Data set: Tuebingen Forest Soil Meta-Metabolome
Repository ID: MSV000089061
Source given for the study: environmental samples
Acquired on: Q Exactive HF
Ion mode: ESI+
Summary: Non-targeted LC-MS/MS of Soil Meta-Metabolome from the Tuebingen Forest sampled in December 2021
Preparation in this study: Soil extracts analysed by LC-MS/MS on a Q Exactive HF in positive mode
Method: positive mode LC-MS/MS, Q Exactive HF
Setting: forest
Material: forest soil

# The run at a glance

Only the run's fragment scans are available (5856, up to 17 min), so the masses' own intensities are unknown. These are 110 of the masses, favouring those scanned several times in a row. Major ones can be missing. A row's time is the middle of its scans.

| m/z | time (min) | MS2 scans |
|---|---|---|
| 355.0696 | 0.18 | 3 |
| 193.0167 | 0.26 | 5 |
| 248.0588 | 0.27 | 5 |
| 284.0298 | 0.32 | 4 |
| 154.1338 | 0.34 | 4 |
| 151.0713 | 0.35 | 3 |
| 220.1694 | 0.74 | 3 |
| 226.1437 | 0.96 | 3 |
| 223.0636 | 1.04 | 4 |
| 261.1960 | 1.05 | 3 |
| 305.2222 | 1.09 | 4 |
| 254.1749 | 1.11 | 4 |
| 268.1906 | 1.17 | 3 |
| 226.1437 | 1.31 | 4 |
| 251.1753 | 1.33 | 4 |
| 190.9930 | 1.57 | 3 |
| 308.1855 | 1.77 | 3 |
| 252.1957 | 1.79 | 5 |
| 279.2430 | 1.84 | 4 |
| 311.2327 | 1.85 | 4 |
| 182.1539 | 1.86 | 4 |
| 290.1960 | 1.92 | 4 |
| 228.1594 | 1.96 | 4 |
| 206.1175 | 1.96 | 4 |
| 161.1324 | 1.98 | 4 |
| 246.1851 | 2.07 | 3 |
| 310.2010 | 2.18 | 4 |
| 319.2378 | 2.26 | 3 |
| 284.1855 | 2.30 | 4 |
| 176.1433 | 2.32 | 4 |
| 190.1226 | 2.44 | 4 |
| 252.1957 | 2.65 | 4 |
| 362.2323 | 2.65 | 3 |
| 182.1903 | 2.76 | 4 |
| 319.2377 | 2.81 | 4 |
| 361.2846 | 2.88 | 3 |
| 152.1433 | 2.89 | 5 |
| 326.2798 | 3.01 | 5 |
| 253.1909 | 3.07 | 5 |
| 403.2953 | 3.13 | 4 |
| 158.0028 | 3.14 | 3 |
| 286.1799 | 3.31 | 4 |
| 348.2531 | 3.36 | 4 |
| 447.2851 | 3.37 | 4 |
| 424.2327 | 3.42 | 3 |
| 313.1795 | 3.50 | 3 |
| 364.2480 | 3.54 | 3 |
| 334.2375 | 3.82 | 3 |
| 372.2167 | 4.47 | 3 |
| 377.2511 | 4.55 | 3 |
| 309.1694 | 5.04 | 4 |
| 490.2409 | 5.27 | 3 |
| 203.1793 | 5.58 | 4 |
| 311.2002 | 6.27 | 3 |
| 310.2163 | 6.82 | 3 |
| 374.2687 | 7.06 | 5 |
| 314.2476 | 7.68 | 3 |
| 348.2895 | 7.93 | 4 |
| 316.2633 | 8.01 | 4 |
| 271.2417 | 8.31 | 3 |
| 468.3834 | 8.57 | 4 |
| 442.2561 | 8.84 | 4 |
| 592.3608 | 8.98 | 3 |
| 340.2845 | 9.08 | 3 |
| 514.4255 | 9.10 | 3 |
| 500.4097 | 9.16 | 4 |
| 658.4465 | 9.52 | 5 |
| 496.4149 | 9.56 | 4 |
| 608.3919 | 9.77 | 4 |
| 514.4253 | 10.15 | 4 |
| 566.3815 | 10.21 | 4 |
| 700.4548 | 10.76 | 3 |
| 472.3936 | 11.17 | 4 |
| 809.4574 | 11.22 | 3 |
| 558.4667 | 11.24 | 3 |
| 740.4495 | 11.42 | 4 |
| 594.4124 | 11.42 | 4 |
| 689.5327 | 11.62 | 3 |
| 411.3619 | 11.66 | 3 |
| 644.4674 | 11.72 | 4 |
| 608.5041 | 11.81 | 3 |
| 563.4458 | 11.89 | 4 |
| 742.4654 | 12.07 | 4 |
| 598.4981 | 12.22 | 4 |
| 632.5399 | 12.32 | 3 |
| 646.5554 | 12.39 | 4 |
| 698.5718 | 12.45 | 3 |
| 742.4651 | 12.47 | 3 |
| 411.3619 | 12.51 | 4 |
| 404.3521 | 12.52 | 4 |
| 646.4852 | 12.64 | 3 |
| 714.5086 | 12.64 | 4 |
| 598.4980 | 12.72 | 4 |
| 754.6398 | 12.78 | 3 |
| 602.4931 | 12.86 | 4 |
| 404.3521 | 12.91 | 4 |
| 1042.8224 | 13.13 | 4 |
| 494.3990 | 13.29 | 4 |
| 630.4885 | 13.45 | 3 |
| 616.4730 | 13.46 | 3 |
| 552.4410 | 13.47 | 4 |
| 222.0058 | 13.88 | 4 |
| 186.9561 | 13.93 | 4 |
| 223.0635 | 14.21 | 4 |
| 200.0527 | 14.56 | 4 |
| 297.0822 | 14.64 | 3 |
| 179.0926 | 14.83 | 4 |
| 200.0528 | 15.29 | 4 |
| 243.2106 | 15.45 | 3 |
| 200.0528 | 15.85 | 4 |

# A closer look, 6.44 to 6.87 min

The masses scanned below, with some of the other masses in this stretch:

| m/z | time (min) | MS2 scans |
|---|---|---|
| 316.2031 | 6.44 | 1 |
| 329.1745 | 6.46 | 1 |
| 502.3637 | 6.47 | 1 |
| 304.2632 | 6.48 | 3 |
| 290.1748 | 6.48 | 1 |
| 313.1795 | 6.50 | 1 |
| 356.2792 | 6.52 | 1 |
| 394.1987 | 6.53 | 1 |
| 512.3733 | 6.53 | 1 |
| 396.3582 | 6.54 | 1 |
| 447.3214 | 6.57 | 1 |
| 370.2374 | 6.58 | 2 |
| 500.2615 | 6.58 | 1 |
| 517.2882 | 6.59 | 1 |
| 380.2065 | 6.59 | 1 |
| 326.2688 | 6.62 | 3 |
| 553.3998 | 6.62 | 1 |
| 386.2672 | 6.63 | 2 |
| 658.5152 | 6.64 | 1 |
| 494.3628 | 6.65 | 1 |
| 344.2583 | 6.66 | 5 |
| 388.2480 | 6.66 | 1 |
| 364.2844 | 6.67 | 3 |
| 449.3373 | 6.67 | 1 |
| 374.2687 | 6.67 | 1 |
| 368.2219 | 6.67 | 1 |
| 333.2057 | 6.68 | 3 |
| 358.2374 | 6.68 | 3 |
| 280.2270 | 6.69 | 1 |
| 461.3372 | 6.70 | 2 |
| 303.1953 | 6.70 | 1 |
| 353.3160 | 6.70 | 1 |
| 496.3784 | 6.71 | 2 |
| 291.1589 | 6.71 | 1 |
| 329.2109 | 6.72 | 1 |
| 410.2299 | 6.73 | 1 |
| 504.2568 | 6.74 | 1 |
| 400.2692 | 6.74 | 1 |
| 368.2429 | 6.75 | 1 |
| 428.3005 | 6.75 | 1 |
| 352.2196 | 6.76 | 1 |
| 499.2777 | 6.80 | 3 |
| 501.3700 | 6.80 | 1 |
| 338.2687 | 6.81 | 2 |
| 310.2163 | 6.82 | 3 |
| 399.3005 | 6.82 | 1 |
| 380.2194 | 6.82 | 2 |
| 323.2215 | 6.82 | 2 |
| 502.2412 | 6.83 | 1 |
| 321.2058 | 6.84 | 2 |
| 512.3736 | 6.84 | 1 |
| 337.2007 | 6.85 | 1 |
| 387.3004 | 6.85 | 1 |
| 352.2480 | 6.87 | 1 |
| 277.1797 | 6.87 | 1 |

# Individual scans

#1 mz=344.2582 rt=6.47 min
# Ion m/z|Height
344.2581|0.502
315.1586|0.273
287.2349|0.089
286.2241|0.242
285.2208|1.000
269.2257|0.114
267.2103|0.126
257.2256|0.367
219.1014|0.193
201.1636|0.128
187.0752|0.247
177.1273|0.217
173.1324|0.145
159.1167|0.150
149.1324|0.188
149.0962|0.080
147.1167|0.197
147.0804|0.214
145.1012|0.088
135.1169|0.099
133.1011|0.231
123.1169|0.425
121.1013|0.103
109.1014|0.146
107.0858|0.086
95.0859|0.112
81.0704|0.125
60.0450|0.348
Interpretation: Ion C22H34NO2+, likely [M+H]+ of C22H33NO2; structure open. (p = 0.76).
Annotated peaks:
60.0450 C2H6NO+
81.0704 C6H9+
95.0859 C7H11+
107.0858 C8H11+
109.1014 C8H13+
147.0804 C10H11O+
149.0962 C10H13O+
177.1273 C12H17O+
187.0752 C12H11O2+
201.1636 C15H21+
257.2256 C19H29+
267.2103 C20H27+
269.2257 C20H29+
285.2208 C20H29O+
344.2581 C22H34NO2+ (precursor)

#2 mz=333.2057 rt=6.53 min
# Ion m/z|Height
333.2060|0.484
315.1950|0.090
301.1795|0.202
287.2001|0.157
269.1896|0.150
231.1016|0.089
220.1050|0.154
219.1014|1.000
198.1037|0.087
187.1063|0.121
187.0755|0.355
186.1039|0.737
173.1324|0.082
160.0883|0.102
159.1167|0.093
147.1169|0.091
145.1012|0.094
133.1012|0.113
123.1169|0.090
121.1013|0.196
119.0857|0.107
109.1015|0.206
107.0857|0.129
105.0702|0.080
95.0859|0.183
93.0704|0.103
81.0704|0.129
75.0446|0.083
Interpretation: Ion C20H29O4+, likely [M+H]+ of C20H28O4; structure open. (p = 0.94).
Annotated peaks:
75.0446 C3H7O2+
81.0704 C6H9+
93.0704 C7H9+
95.0859 C7H11+
105.0702 C8H9+
107.0857 C8H11+
109.1015 C8H13+
119.0857 C9H11+
160.0883 C11H12O+•
186.1039 C13H14O+•
187.0755 C12H11O2+
219.1014 C13H15O3+
231.1016 C14H15O3+
269.1896 C19H25O+
287.2001 C19H27O2+
301.1795 C19H25O3+
315.1950 C20H27O3+
333.2060 C20H29O4+ (precursor)

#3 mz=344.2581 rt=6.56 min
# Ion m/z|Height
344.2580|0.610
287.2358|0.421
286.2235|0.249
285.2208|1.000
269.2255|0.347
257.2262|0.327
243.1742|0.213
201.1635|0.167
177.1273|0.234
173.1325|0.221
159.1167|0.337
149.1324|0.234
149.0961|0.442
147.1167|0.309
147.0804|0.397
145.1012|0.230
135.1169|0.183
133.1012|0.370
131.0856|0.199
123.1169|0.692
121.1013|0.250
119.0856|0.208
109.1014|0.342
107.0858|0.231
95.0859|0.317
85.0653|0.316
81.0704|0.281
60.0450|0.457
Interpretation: Ion C22H34NO2+, likely [M+H]+ of C22H33NO2; structure open. (p = 0.76).
Annotated peaks:
60.0450 C2H6NO+
81.0704 C6H9+
85.0653 C5H9O+
95.0859 C7H11+
107.0858 C8H11+
109.1014 C8H13+
119.0856 C9H11+
147.0804 C10H11O+
149.0961 C10H13O+
177.1273 C12H17O+
201.1635 C15H21+
243.1742 C17H23O+
257.2262 C19H29+
285.2208 C20H29O+
344.2580 C22H34NO2+ (precursor)

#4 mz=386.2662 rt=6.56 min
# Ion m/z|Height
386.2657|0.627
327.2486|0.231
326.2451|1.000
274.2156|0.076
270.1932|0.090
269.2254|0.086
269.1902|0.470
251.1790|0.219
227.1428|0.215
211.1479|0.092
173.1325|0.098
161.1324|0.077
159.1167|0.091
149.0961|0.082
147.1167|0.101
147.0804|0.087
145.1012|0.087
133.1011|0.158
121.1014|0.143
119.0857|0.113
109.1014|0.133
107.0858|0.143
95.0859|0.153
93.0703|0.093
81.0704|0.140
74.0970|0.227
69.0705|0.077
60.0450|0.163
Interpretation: Ion C22H37NNaO3+, likely [M+Na]+ of C22H37NO3; structure open. (p = 0.88).
Annotated peaks:
60.0450 C2H6NO+
69.0705 C5H9+
74.0970 C4H12N+
81.0704 C6H9+
93.0703 C7H9+
95.0859 C7H11+
107.0858 C8H11+
109.1014 C8H13+
119.0857 C9H11+
147.0804 C10H11O+
149.0961 C10H13O+
211.1479 C16H19+
251.1790 C19H23+
269.1902 C19H25O+
326.2451 C20H33NNaO+
386.2657 C22H37NNaO3+ (precursor)

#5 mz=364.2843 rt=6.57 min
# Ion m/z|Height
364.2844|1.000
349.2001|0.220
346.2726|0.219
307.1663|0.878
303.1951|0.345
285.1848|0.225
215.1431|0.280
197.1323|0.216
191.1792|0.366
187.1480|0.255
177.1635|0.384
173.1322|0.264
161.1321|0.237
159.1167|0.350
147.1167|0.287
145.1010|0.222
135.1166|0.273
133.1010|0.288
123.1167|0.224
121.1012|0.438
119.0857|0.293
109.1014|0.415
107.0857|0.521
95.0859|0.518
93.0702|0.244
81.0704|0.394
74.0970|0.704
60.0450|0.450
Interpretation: Composition C22H38NO3+; not identified further. (p = 1.00).
Annotated peaks:
60.0450 C2H6NO+
74.0970 C4H12N+
81.0704 C6H9+
93.0702 C7H9+
95.0859 C7H11+
107.0857 C8H11+
109.1014 C8H13+
119.0857 C9H11+
177.1635 C13H21+
187.1480 C14H19+
191.1792 C14H23+
197.1323 C15H17+
364.2844 C22H38NO3+ (precursor)

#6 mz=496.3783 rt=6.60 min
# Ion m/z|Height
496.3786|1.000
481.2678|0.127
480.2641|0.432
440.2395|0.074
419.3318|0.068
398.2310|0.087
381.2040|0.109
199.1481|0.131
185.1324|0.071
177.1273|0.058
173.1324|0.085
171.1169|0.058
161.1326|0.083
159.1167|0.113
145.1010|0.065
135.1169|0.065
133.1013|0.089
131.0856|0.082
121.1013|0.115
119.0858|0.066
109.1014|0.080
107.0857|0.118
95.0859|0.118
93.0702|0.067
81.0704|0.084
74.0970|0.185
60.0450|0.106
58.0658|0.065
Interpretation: Ion formula probably C32H50NO3+. (p = 0.58).
Annotated peaks:
58.0658 C3H8N+
60.0450 C2H6NO+
74.0970 C4H12N+
81.0704 C6H9+
93.0702 C7H9+
95.0859 C7H11+
107.0857 C8H11+
109.1014 C8H13+
119.0858 C9H11+
177.1273 C12H17O+
199.1481 C15H19+
419.3318 C30H43O+
496.3786 C32H50NO3+ (precursor)

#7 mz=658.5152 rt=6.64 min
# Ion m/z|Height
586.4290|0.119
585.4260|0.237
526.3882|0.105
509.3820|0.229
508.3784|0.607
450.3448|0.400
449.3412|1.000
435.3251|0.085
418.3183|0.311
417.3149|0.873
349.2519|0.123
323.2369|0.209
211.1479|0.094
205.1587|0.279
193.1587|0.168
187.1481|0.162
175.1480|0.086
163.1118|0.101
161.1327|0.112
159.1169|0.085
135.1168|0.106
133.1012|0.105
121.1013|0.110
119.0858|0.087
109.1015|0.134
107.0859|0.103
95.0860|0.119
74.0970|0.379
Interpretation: Fragments with one fitting formula: 163.1118 C11H15O+, 119.0858 C9H11+, 109.1015 C8H13+, 107.0859 C8H11+, 95.0860 C7H11+.

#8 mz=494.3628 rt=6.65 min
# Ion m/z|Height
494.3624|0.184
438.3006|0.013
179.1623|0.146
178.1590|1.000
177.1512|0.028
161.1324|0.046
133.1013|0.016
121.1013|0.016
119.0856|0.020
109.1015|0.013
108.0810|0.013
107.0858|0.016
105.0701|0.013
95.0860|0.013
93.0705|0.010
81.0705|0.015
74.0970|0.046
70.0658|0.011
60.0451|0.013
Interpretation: Ion formula probably C32H48NO3+. This ion alone may not settle the call. (p = 0.57).
Annotated peaks:
74.0970 C4H12N+
178.1590 C12H20N+
494.3624 C32H48NO3+ (precursor)

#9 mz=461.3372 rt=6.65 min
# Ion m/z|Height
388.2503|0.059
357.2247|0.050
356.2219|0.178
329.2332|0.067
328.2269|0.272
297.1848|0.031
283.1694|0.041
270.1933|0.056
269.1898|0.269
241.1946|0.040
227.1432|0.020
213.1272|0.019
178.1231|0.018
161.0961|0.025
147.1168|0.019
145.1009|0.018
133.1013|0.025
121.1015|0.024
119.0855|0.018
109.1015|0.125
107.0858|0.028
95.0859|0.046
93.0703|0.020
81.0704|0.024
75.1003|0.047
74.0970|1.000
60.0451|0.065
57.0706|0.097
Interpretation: Ion formula probably C27H45N2O4+. (p = 0.60).
Annotated peaks:
57.0706 C4H9+
60.0451 C2H6NO+
74.0970 C4H12N+
95.0859 C7H11+
109.1015 C8H13+
269.1898 C19H25O+
328.2269 C21H30NO2+

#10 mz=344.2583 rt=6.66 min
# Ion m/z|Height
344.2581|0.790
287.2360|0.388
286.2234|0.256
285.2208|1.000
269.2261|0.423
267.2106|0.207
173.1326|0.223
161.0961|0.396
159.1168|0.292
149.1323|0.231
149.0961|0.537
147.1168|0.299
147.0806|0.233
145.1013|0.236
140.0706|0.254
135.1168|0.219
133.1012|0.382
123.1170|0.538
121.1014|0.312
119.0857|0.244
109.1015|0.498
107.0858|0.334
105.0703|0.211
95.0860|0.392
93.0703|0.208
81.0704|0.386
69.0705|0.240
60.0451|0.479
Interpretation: Ion C22H34NO2+, likely [M+H]+ of C22H33NO2; structure open. (p = 0.75).
Annotated peaks:
60.0451 C2H6NO+
69.0705 C5H9+
81.0704 C6H9+
93.0703 C7H9+
95.0860 C7H11+
105.0703 C8H9+
107.0858 C8H11+
109.1015 C8H13+
119.0857 C9H11+
140.0706 C7H10NO2+
147.0806 C10H11O+
149.0961 C10H13O+
161.0961 C11H13O+
267.2106 C20H27+
269.2261 C20H29+
285.2208 C20H29O+
344.2581 C22H34NO2+ (precursor)

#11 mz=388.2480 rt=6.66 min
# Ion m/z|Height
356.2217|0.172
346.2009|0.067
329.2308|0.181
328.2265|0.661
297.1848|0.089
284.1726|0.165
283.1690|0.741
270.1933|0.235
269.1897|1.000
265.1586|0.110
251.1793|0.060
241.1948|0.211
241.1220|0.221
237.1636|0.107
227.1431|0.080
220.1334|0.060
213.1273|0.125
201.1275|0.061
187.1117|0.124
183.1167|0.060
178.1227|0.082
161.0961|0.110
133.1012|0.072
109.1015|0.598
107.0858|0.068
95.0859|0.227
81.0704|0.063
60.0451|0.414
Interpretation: Ion C23H34NO4+, likely [M+H]+ of C23H33NO4; structure open. (p = 0.81).
Annotated peaks:
60.0451 C2H6NO+
81.0704 C6H9+
95.0859 C7H11+
107.0858 C8H11+
109.1015 C8H13+
161.0961 C11H13O+
178.1227 C11H16NO+
183.1167 C14H15+
187.1117 C13H15O+
201.1275 C14H17O+
213.1273 C15H17O+
220.1334 C13H18NO2+
227.1431 C16H19O+
237.1636 C18H21+
241.1220 C16H17O2+
241.1948 C18H25+
251.1793 C19H23+
269.1897 C19H25O+
283.1690 C19H23O2+
297.1848 C20H25O2+
328.2265 C21H30NO2+
346.2009 C20H28NO4+
356.2217 C22H30NO3+
Structure candidates, most likely first:
CC(=O)OC1CCC2(C)C(=CCC3C2CCC2(C)C3CC3OC32C(C)=NO)C1 as [M+H]+, p=14%
CC(=O)Oc1ccc(C)c2c1C1CCC3(C)C(OC(C)=O)CCC3C1CC2 as [M+NH4]+, p=9%
CC(=O)OC1=CC=C2C3CC=C4CC(OC(C)=O)CCC4(C)C3CCC12C as [M+NH4]+, p=4%
CC(=O)Oc1ccc2c(c1)CCC1C2CCC2(C)C1CCC2(C)OC(C)=O as [M+NH4]+, p=4%
something else, p=69%

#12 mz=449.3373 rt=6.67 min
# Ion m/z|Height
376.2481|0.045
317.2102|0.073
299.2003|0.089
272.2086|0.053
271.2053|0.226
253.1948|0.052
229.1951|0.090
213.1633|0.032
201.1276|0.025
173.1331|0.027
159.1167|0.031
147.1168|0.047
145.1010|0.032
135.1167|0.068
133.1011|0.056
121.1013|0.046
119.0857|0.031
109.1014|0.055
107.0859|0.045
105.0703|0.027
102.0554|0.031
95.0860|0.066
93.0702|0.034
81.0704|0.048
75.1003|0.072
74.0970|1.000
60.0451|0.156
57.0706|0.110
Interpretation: Ion formula probably C26H45N2O4+. This ion alone may not settle the call. (p = 0.76).
Annotated peaks:
57.0706 C4H9+
60.0451 C2H6NO+
74.0970 C4H12N+
81.0704 C6H9+
95.0860 C7H11+
107.0859 C8H11+
109.1014 C8H13+
229.1951 C17H25+
271.2053 C19H27O+
376.2481 C22H34NO4+

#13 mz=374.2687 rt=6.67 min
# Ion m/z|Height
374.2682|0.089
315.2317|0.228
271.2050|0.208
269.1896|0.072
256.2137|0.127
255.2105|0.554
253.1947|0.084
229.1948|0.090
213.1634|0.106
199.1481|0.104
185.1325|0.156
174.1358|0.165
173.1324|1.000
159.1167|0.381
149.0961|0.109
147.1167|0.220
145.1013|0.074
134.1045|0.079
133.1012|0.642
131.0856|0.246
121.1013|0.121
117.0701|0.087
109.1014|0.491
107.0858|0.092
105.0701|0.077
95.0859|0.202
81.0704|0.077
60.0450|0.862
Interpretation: Ion C23H36NO3+, likely [M+H]+ of C23H35NO3; structure open. (p = 0.92). Class: Prenol lipids.
Annotated peaks:
60.0450 C2H6NO+
81.0704 C6H9+
95.0859 C7H11+
105.0701 C8H9+
107.0858 C8H11+
109.1014 C8H13+
117.0701 C9H9+
149.0961 C10H13O+
199.1481 C15H19+
213.1634 C16H21+
229.1948 C17H25+
253.1947 C19H25+
255.2105 C19H27+
269.1896 C19H25O+
271.2050 C19H27O+
315.2317 C21H31O2+
374.2682 C23H36NO3+ (precursor)

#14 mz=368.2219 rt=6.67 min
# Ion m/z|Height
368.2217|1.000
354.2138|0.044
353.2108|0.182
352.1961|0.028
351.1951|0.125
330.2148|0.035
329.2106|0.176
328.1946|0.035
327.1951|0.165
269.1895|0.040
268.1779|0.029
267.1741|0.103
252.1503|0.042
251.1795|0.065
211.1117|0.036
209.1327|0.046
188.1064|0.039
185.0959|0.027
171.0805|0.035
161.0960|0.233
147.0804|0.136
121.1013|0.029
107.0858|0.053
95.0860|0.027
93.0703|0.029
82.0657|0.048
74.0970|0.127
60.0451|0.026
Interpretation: Ion formula probably C23H30NO3+. (p = 0.84).
Annotated peaks:
60.0451 C2H6NO+
74.0970 C4H12N+
82.0657 C5H8N+
93.0703 C7H9+
95.0860 C7H11+
107.0858 C8H11+
147.0804 C10H11O+
161.0960 C11H13O+
171.0805 C12H11O+
185.0959 C13H13O+
188.1064 C12H14NO+
209.1327 C16H17+
211.1117 C15H15O+
251.1795 C19H23+
252.1503 C18H20O+•
267.1741 C19H23O+
269.1895 C19H25O+
327.1951 C21H27O3+
329.2106 C21H29O3+
351.1951 C23H27O3+
368.2217 C23H30NO3+ (precursor)

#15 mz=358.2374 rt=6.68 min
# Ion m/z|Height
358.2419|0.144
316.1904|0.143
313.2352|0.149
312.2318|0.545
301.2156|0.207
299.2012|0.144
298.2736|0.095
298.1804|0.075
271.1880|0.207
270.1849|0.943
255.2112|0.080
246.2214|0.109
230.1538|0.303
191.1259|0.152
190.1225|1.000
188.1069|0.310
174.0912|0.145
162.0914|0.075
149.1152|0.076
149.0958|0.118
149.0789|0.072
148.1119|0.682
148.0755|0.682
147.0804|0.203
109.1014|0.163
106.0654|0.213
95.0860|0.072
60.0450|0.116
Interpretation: Tentatively CC(=O)Nc1cc2c(cc1C(C)C)CCC1C(C)(C(=O)O)CCCC21C or a related isomer (C22H31NO3, [M+H]+). (p = 0.52). Class: Prenol lipids.
Annotated peaks:
60.0450 C2H6NO+
95.0860 C7H11+
106.0654 C7H8N+
109.1014 C8H13+
147.0804 C10H11O+
148.0755 C9H10NO+
148.1119 C10H14N+
149.0958 C10H13O+
162.0914 C10H12NO+
174.0912 C11H12NO+
188.1069 C12H14NO+
190.1225 C12H16NO+
230.1538 C15H20NO+
246.2214 C17H28N+
255.2112 C19H27+
270.1849 C18H24NO+
298.1804 C19H24NO2+
299.2012 C20H27O2+
301.2156 C20H29O2+
312.2318 C21H30NO+
316.1904 C19H26NO3+
358.2419 C22H32NO3+ (precursor)
Structure candidates for C22H31NO3 [M+H]+, most likely first:
CC(=O)Nc1cc2c(cc1C(C)C)CCC1C(C)(C(=O)O)CCCC21C, p=15%
something else, p=85%

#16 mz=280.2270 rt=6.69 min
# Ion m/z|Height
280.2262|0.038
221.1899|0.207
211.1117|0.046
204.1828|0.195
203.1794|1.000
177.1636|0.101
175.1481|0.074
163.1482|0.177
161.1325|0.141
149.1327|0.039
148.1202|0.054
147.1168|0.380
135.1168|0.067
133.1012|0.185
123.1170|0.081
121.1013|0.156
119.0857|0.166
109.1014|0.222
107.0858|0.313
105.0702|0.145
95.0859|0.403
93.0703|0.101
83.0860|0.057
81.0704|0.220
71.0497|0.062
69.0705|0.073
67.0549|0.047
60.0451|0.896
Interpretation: Ion C17H30NO2+, likely [M+H]+ of C17H29NO2; structure open. (p = 0.78).
Annotated peaks:
60.0451 C2H6NO+
67.0549 C5H7+
69.0705 C5H9+
71.0497 C4H7O+
81.0704 C6H9+
83.0860 C6H11+
93.0703 C7H9+
95.0859 C7H11+
105.0702 C8H9+
107.0858 C8H11+
109.1014 C8H13+
119.0857 C9H11+
163.1482 C12H19+
175.1481 C13H19+
177.1636 C13H21+
203.1794 C15H23+
221.1899 C15H25O+
280.2262 C17H30NO2+ (precursor)

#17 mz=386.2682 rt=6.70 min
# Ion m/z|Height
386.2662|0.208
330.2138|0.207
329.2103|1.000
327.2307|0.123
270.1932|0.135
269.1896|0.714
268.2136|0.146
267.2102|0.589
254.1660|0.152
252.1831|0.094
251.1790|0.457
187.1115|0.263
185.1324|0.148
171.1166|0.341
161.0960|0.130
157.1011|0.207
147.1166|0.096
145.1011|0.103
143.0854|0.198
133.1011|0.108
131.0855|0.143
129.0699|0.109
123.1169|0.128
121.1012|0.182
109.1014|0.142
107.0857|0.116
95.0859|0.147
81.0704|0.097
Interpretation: Fragments with one fitting formula: 161.0960 C11H13O+, 143.0854 C11H11+, 129.0699 C10H9+, 109.1014 C8H13+, 107.0857 C8H11+, 95.0859 C7H11+, 81.0704 C6H9+.

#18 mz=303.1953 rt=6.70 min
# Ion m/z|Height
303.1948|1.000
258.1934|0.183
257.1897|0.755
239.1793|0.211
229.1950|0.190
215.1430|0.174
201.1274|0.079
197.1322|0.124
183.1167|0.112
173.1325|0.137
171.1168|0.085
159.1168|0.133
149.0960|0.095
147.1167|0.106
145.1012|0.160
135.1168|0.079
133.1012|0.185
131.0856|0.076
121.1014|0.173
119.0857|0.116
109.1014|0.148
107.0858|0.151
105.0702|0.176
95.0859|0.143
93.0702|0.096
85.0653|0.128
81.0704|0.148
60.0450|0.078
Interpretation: Ion C19H27O3+, likely [M+H]+ of C19H26O3; structure open. (p = 0.84).
Annotated peaks:
81.0704 C6H9+
85.0653 C5H9O+
93.0702 C7H9+
95.0859 C7H11+
105.0702 C8H9+
107.0858 C8H11+
109.1014 C8H13+
119.0857 C9H11+
149.0960 C10H13O+
183.1167 C14H15+
197.1322 C15H17+
201.1274 C14H17O+
215.1430 C15H19O+
229.1950 C17H25+
239.1793 C18H23+
257.1897 C18H25O+
303.1948 C19H27O3+ (precursor)

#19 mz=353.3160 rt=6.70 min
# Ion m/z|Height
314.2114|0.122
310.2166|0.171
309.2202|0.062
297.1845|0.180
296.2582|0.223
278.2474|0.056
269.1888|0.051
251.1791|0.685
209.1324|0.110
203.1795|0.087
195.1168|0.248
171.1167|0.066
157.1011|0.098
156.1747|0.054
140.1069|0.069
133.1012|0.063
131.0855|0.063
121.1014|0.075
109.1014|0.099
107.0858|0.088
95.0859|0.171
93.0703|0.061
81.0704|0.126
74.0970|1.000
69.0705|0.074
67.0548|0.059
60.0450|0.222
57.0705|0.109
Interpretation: Fragments with one fitting formula: 156.1747 C10H22N+, 140.1069 C8H14NO+, 109.1014 C8H13+, 107.0858 C8H11+, 95.0859 C7H11+, 93.0703 C7H9+, 81.0704 C6H9+.

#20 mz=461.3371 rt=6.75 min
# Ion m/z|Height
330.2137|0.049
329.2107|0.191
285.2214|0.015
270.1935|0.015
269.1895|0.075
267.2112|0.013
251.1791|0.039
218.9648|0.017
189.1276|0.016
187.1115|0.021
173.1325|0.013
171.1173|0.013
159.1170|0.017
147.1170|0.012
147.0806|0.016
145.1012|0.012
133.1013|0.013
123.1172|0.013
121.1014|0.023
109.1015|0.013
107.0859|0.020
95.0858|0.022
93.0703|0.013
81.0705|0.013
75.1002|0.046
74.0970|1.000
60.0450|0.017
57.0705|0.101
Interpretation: Ion formula probably C27H45N2O4+. (p = 0.53).
Annotated peaks:
57.0705 C4H9+
74.0970 C4H12N+
269.1895 C19H25O+
329.2107 C21H29O3+

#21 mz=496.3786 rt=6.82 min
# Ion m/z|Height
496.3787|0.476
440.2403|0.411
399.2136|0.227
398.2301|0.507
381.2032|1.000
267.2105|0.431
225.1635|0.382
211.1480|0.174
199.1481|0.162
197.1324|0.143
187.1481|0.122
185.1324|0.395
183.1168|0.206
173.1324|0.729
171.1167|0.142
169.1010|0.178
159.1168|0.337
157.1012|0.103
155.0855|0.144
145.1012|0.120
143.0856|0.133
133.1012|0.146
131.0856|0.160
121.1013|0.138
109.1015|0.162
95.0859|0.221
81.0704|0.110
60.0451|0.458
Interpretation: Fragments with one fitting formula: 169.1010 C13H13+, 155.0855 C12H11+, 143.0856 C11H11+, 109.1015 C8H13+, 95.0859 C7H11+, 81.0704 C6H9+.

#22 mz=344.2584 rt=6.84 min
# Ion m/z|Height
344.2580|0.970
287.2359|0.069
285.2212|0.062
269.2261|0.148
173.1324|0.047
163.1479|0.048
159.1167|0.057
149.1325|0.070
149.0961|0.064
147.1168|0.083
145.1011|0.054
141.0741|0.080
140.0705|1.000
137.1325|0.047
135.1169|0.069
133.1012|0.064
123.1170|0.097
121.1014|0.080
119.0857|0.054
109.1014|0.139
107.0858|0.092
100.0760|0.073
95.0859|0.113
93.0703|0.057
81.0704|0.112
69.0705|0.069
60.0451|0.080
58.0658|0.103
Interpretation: Composition C22H34NO2+; not identified further. (p = 0.99).
Annotated peaks:
58.0658 C3H8N+
60.0451 C2H6NO+
69.0705 C5H9+
81.0704 C6H9+
93.0703 C7H9+
95.0859 C7H11+
100.0760 C5H10NO+
107.0858 C8H11+
109.1014 C8H13+
119.0857 C9H11+
137.1325 C10H17+
140.0705 C7H10NO2+
149.0961 C10H13O+
163.1479 C12H19+
269.2261 C20H29+
285.2212 C20H29O+
344.2580 C22H34NO2+ (precursor)

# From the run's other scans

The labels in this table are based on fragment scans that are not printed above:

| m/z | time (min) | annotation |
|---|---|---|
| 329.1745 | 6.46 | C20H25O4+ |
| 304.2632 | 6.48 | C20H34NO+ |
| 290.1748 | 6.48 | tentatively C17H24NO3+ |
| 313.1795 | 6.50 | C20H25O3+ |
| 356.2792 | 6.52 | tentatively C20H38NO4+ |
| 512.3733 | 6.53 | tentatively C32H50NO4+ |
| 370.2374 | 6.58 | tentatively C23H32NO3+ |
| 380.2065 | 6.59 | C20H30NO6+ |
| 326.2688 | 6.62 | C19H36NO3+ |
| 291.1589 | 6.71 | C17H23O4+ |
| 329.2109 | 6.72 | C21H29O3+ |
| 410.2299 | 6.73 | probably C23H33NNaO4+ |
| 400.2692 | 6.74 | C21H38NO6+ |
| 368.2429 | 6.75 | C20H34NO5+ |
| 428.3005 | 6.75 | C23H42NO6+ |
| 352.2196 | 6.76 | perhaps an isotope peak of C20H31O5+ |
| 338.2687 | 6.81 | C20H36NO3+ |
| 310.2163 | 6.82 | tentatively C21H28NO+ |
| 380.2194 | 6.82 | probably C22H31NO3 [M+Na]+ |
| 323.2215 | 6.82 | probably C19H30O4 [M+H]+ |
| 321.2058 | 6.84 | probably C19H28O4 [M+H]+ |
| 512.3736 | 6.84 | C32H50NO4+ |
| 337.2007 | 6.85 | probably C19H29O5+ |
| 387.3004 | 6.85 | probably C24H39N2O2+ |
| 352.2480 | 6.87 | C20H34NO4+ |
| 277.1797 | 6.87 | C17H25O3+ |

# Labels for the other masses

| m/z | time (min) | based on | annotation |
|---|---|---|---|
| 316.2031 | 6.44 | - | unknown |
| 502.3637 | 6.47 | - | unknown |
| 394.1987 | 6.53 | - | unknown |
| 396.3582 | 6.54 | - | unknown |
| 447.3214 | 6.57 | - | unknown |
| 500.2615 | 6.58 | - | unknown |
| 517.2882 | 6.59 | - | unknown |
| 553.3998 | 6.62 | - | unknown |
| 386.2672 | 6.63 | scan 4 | probably C22H37NO3 [M+Na]+ |
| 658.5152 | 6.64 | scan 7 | unknown |
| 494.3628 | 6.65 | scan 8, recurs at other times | tentatively C32H48NO3+ (perhaps background, or a peak's tail) |
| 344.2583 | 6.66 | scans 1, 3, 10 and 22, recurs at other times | probably C22H33NO2 [M+H]+ (perhaps background, or a peak's tail) |
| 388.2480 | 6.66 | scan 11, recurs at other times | probably C23H33NO4 [M+H]+ (perhaps background, or a peak's tail) |
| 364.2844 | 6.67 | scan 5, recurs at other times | C22H38NO3+ (perhaps background, or a peak's tail) |
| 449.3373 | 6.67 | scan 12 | tentatively C26H45N2O4+ |
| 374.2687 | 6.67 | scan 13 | probably C23H35NO3 [M+H]+ |
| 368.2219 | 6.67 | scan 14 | tentatively C23H30NO3+ |
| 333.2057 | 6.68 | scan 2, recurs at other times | probably C20H28O4 [M+H]+ (perhaps background, or a peak's tail) |
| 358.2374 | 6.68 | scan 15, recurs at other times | tentatively CC(=O)Nc1cc2c(cc1C(C)C)CCC1C(C)(C(=O)O)CCCC21C or an isomer, C22H31NO3 [M+H]+ (perhaps background, or a peak's tail) |
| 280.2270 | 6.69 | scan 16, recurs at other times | probably C17H29NO2 [M+H]+ (perhaps background, or a peak's tail) |
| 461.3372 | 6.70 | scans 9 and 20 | tentatively C27H45N2O4+ |
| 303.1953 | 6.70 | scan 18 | probably C19H26O3 [M+H]+ |
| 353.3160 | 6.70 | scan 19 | unknown |
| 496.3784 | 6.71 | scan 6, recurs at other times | tentatively C32H50NO3+ (perhaps background, or a peak's tail) |
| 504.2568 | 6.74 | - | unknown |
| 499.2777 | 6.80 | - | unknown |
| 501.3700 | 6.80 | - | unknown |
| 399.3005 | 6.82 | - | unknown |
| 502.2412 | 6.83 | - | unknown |